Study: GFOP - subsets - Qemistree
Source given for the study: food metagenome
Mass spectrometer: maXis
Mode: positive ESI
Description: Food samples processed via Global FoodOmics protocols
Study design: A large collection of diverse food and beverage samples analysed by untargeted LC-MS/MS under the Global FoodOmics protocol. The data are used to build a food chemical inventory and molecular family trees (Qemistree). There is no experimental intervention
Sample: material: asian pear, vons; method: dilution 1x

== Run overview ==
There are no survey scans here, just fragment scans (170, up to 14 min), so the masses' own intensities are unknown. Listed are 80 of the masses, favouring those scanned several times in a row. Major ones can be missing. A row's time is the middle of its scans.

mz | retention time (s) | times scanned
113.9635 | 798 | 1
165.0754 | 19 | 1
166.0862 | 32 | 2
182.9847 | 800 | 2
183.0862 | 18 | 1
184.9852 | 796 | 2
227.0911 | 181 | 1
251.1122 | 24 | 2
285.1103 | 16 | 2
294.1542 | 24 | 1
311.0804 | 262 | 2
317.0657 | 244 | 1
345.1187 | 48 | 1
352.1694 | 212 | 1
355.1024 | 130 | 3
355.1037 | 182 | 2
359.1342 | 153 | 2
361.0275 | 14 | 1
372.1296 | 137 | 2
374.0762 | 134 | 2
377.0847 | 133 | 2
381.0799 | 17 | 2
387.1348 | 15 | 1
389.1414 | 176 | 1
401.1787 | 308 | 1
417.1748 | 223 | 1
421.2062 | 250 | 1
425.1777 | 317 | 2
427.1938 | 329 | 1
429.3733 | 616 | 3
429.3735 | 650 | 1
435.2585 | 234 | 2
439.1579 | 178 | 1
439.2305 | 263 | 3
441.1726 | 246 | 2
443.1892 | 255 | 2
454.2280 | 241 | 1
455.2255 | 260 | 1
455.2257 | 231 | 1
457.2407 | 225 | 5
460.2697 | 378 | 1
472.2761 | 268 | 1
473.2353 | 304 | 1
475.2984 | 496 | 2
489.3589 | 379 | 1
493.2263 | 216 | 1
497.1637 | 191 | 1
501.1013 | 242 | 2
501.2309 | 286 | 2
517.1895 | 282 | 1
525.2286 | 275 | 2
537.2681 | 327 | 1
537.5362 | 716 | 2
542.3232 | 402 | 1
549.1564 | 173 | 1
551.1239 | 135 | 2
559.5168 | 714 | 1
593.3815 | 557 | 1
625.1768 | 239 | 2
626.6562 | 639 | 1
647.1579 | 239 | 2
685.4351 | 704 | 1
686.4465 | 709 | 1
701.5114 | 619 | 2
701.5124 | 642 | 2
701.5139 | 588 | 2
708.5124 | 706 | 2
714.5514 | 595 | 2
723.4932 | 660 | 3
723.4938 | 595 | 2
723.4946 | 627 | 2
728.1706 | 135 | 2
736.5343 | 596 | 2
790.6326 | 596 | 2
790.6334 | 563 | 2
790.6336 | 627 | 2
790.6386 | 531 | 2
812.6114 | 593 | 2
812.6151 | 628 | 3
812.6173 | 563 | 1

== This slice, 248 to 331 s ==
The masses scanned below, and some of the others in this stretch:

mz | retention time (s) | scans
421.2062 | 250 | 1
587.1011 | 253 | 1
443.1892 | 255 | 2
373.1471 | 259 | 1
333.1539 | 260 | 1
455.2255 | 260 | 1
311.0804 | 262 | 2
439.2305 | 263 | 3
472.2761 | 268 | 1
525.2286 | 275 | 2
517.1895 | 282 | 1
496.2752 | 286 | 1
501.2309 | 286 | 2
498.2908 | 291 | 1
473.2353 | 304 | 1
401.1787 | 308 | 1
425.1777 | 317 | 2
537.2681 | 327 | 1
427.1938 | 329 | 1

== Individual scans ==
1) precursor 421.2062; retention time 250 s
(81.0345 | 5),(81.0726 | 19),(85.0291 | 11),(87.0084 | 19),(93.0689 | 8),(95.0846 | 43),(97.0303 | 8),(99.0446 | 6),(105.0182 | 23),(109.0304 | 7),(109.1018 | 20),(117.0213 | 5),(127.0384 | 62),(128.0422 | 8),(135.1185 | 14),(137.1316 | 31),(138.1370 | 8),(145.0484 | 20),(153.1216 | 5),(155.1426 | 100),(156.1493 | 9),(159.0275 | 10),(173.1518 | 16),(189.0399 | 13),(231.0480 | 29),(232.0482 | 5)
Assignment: Likely formula C19H32O10 ([M+H]+, ion C19H33O10+).
Annotated peaks:
  81.0345: C5H5O+
  85.0291: C4H5O2+
  87.0084: C3H3O3+
  93.0689: C7H9+
  95.0846: C7H11+
  99.0446: C5H7O2+
  105.0182: C3H5O4+
  109.1018: C8H13+
  127.0384: C6H7O3+
  137.1316: C10H17+
  145.0484: C6H9O4+
  155.1426: C10H19O+
  159.0275: C6H7O5+
  189.0399: C7H9O6+
  231.0480: C9H11O7+ loss of C10H22O3

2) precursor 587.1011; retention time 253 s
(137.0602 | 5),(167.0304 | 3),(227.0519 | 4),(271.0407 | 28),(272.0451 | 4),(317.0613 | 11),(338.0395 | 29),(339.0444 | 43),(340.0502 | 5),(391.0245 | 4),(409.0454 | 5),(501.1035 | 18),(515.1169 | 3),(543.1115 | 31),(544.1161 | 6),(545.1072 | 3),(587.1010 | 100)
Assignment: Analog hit: Quercetin 3-O-malonylglucoside | O=C(O)CC(=O)OCC1OC(Oc2c(-c3ccc(O)c(O)c3)oc3cc(O)cc(O)c3c2=O)C(O)C(O)C1O | [M+Na]+ | delta +14.0157 | +CH2. So [M+Na]+ of C25H24O15. Treat the relationship as a lead only.
Annotated peaks:
  167.0304: C6H8NaO4+
  227.0519: C8H12NaO6+
  271.0407: C9H12NaO8+
  339.0444: C16H12NaO7+
  501.1035: C24H21O12+ loss of CH3NaO3
  543.1115: C24H24NaO13+ loss of CO2
  587.1010: precursor

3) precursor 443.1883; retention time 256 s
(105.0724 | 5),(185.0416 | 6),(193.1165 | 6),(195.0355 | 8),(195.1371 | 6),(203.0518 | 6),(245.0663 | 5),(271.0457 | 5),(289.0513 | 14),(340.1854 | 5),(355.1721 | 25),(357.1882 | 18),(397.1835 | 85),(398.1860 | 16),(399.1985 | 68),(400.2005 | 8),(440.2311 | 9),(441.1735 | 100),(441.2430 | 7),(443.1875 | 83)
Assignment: Likely formula C19H32O10 ([M+Na]+, ion C19H32NaO10+). This scan alone may not settle the call.
Annotated peaks:
  185.0416: C6H10NaO5+
  195.1371: C12H19O2+
  203.0518: C6H12NaO6+
  245.0663: C10H13O7+ loss of C9H19NaO3
  289.0513: C9H14NaO9+ loss of C10H18O
  357.1882: C16H30NaO7+ loss of C3H2O3
  397.1835: C18H30NaO8+ loss of CH2O2
  399.1985: C18H32NaO8+ loss of CO2
  443.1875: precursor

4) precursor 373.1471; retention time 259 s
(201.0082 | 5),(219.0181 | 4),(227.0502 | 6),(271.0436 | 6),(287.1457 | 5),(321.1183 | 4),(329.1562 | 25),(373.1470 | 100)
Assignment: Likely formula C15H26O9 ([M+Na]+, ion C15H26NaO9+).
Annotated peaks:
  271.0436: C9H12NaO8+ loss of C6H14O
  287.1457: C12H24NaO6+ loss of C3H2O3
  321.1183: C13H21O9+ loss of C2H5Na
  329.1562: C14H26NaO7+ loss of CO2
  373.1470: precursor
Candidates for C15H26O9 [M+Na]+, with the chance of each:
  CCCCCCOC1OC(COC(=O)CC(=O)O)C(O)C(O)C1O (in silico) 0.20
  other 0.80

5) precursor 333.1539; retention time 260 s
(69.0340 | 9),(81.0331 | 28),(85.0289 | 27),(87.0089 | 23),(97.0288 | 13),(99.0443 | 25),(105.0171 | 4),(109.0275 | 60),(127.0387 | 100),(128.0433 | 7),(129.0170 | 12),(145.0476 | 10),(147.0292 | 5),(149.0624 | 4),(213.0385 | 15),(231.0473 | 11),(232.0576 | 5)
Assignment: Composition C15H25O8+; not identified further.
Annotated peaks:
  69.0340: C4H5O+
  81.0331: C5H5O+
  85.0289: C4H5O2+
  97.0288: C5H5O2+
  99.0443: C5H7O2+
  109.0275: C6H5O2+
  127.0387: C6H7O3+
  129.0170: C5H5O4+
  147.0292: C5H7O5+ loss of C10H18O3

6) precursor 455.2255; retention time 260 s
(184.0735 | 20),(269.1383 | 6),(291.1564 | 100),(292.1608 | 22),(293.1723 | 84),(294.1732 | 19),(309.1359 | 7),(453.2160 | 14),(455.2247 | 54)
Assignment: Likely formula C21H36O9 ([M+Na]+, ion C21H36NaO9+). This scan alone may not settle the call.
Annotated peaks:
  269.1383: C14H21O5+ loss of C7H15NaO4
  291.1564: C15H24NaO4+ loss of C6H12O5
  293.1723: C15H26NaO4+ loss of C6H10O5
  455.2247: precursor

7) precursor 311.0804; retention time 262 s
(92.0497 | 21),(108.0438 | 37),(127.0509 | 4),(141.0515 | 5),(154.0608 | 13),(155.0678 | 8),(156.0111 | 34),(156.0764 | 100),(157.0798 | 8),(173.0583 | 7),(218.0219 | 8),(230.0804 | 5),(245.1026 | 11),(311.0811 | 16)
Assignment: Likely Sulfadimethoxine, COc1cc(NS(=O)(=O)c2ccc(N)cc2)nc(OC)n1 (C12H14N4O4S, [M+H]+). Class: Benzene and substituted derivatives.
Annotated peaks:
  92.0497: C6H6N+ (piece *c1ccc(N)cc1)
  108.0438: C6H6NO+
  127.0509: C5H7N2O2+ loss of C7H8N2O2S
  154.0608: C6H8N3O2+ (piece *Nc1cc(OC)nc(OC)n1)
  156.0111: C6H6NO2S+ (piece *S(=O)(=O)c1ccc(N)cc1)
  156.0764: C6H10N3O2+ (piece *Nc1cc(OC)nc(OC)n1)
  218.0219: C6H8N3O4S+ (piece *S(=O)(=O)Nc1cc(OC)nc(OC)n1)
  245.1026: C12H13N4O2+ loss of H2O2S
  311.0811: precursor
Candidates for C12H14N4O4S [M+H]+, with the chance of each:
  Sulfadimethoxine, COc1cc(NS(=O)(=O)c2ccc(N)cc2)nc(OC)n1 0.79
  sulphamoprine, COc1cc(OC)nc(NS(=O)(=O)c2ccc(N)cc2)n1 0.09
  Sulfadoxine, COc1ncnc(NS(=O)(=O)c2ccc(N)cc2)c1OC 0.05
  other 0.07

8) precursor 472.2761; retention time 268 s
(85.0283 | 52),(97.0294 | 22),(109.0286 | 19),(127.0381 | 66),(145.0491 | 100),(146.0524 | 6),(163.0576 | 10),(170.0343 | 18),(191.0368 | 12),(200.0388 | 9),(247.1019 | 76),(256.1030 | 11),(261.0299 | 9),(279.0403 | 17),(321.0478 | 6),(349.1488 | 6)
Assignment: Likely formula C20H38O11 ([M+NH4]+, ion C20H42NO11+).
Annotated peaks:
  85.0283: C4H5O2+
  109.0286: C6H5O2+
  127.0381: C6H7O3+
  145.0491: C6H9O4+
  200.0388: C4H10NO8+
  256.1030: C8H18NO8+
Candidates for C20H38O11 [M+NH4]+, with the chance of each:
  CCCCCCCCOC1OC(CO)C(OC2OC(CO)C(O)C(O)C2O)C(O)C1O 0.29
  CCCCCCCCOCC1OC(OC2OC(CO)C(O)C(O)C2O)C(O)C(O)C1O 0.08
  CCCCCCCCOC1OC(CO)C(O)C(O)C1OC1OC(CO)C(O)C(O)C1O 0.04
  CC(C)(C)C(C)(C)COC1OC(CO)C(OC2OC(CO)C(O)C(O)C2O)C(O)C1O 0.03
  other 0.56

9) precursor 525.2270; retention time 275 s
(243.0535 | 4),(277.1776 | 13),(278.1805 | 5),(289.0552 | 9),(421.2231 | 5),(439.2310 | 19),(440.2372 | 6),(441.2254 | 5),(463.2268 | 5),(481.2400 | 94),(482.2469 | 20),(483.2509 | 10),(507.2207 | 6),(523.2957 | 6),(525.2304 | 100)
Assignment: Likely formula C24H38O11 ([M+Na]+, ion C24H38NaO11+). Class: Prenol lipids.
Annotated peaks:
  289.0552: C11H13O9+
  421.2231: C23H33O7+
  463.2268: C23H36NaO8+ loss of CH2O3
  481.2400: C23H38NaO9+ loss of CO2
  507.2207: C24H36NaO10+ loss of H2O
  525.2304: precursor

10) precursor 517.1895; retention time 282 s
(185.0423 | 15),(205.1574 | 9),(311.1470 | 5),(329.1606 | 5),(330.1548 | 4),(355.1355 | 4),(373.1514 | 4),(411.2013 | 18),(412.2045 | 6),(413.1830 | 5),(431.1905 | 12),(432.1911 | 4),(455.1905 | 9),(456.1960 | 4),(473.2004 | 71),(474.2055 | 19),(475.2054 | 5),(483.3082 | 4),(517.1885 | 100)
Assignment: Likely formula C21H34O13 ([M+Na]+, ion C21H34NaO13+).
Annotated peaks:
  185.0423: C6H10NaO5+
  329.1606: C16H25O7+ loss of C5H9NaO6
  355.1355: C15H24NaO8+ loss of C6H10O5
  455.1905: C20H32NaO10+ loss of CH2O3
  473.2004: C20H34NaO11+ loss of CO2
  517.1885: precursor

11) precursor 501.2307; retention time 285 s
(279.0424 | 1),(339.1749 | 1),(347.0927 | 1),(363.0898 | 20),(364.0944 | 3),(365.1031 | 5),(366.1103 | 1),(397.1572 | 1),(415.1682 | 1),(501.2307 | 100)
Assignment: Likely formula C22H38O11 ([M+Na]+, ion C22H38NaO11+).
Annotated peaks:
  347.0927: C12H20NaO10+ loss of C10H18O
  365.1031: C12H22NaO11+ loss of C10H16
  501.2307: precursor
Candidates for C22H38O11 [M+Na]+, with the chance of each:
  C=CC(C)(CCC=C(C)C)OC1OC(COC2OC(CO)C(O)C(O)C2O)C(O)C(O)C1O (in silico) 0.15
  C=CC(C)(CCC=C(C)C)OC1OC(CO)C(OC2OC(CO)C(O)C(O)C2O)C(O)C1O 0.07
  Jasminoside N, CC(C)=CCCC(C)=CCOC1OC(COC2OC(CO)C(O)C(O)C2O)C(O)C(O)C1O 0.05
  other 0.73

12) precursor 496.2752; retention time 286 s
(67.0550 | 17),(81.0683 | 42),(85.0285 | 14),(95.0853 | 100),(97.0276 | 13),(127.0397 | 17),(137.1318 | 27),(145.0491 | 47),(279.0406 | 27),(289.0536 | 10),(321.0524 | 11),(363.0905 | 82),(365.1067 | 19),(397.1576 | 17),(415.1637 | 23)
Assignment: Comes out with scan 11, and together they fit one molecule, C22H38O11, as [M+Na]+ there and [M+NH4]+ here. That would make the ion C22H42NO11+.
Annotated peaks:
  67.0550: C5H7+
  85.0285: C4H5O2+
  95.0853: C7H11+
  97.0276: C5H5O2+
  127.0397: C6H7O3+
  137.1318: C10H17+
  145.0491: C6H9O4+
Candidates for C22H38O11 [M+NH4]+, with the chance of each:
  CC(C)=CCCC(C)=CCOC1OC(CO)C(OC2OC(CO)C(O)C(O)C2O)C(O)C1O 0.13
  C=CC(C)(CCC=C(C)C)OC1OC(CO)C(OC2OC(CO)C(O)C(O)C2O)C(O)C1O 0.10
  CC=CCCC=CC(C)(C)OC1OC(CO)C(OC2OC(CO)C(O)C(O)C2O)C(O)C1O 0.09
  CC1=C(COC2OC(COC3OC(CO)C(O)C(O)C3O)C(O)C(O)C2O)C(C)(C)CCC1 0.09
  Jasminoside N, CC(C)=CCCC(C)=CCOC1OC(COC2OC(CO)C(O)C(O)C2O)C(O)C(O)C1O 0.09
  other 0.50

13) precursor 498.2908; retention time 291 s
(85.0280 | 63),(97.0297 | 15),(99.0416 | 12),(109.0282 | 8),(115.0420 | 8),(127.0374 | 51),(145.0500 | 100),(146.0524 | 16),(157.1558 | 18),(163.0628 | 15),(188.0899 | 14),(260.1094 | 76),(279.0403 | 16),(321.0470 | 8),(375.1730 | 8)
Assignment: Likely formula C22H40O11 ([M+NH4]+, ion C22H44NO11+).

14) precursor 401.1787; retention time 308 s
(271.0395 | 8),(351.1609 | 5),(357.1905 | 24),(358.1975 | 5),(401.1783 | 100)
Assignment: Best ion formula, uncertain: C17H30NaO9+. This ion alone may not settle the call.

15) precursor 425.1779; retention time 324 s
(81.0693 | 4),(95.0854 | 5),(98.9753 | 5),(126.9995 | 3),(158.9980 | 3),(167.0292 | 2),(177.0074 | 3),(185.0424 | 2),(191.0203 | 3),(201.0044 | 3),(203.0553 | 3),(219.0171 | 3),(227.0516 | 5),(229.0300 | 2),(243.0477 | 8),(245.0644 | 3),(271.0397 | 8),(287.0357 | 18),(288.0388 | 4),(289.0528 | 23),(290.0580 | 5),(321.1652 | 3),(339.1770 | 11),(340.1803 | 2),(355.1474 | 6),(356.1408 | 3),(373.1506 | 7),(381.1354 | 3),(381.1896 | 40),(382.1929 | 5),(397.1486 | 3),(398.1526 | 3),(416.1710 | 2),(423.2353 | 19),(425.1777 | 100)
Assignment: Likely formula C19H30O9 ([M+Na]+, ion C19H30NaO9+).
Annotated peaks:
  81.0693: C6H9+
  95.0854: C7H11+
  126.9995: C3H4NaO4+
  185.0424: C6H10NaO5+
  203.0553: C8H11O6+
  227.0516: C8H12NaO6+ loss of C11H18O3
  229.0300: C7H10NaO7+ loss of C12H20O2
  287.0357: C9H12NaO9+ loss of C10H18
  321.1652: C16H26NaO5+ loss of C3H4O4
  339.1770: C16H28NaO6+ loss of C3H2O3
  373.1506: C17H25O9+ loss of C2H5Na
  381.1896: C18H30NaO7+ loss of CO2
  397.1486: C17H26NaO9+ loss of C2H4
  425.1777: precursor
Candidates for C19H30O9 [M+Na]+, with the chance of each:
  CC(C)=CCCC(C)=CCOC1OC(COC(=O)CC(=O)O)C(O)C(O)C1O 0.40
  C=CC(C)(CCC=C(C)C)OC1OC(COC(=O)CC(=O)O)C(O)C(O)C1O 0.13
  other 0.47

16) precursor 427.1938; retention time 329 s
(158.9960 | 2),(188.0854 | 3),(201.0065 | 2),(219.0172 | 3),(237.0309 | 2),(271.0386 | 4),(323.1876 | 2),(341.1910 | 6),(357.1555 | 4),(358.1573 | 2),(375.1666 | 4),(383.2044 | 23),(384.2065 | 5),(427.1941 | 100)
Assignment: Precursor loses CO2 to 383.2044, C3H2O3 to 341.1910. No confident formula. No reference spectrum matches.

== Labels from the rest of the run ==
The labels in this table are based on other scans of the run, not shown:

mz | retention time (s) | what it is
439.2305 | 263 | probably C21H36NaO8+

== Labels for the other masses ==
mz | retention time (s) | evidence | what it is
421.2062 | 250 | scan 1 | probably C19H32O10 [M+H]+
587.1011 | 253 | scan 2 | probably C25H24O15 [M+Na]+
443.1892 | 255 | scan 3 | probably C19H32O10 [M+Na]+
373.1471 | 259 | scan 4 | probably C15H26O9 [M+Na]+
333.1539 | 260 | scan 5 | C15H25O8+
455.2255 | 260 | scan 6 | probably C21H36O9 [M+Na]+
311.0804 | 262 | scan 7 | likely Sulfadimethoxine, C12H14N4O4S [M+H]+, often an added standard
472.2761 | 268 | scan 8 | probably C20H38O11 [M+NH4]+
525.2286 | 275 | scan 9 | probably C24H38O11 [M+Na]+
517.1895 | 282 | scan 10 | probably C21H34O13 [M+Na]+
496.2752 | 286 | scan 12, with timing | probably [M+NH4]+ of the molecule that gives 501.2309 (C22H38O11)
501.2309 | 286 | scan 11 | probably C22H38O11 [M+Na]+
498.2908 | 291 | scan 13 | probably C22H40O11 [M+NH4]+
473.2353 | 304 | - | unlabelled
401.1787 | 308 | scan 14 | tentatively C17H30NaO9+
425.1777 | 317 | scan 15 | probably C19H30O9 [M+Na]+
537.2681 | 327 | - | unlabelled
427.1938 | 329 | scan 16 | unlabelled

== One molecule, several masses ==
- At 286 s, 2 masses probably come from one molecule, C22H38O11: 501.2309 [M+Na]+ and 496.2752 [M+NH4]+.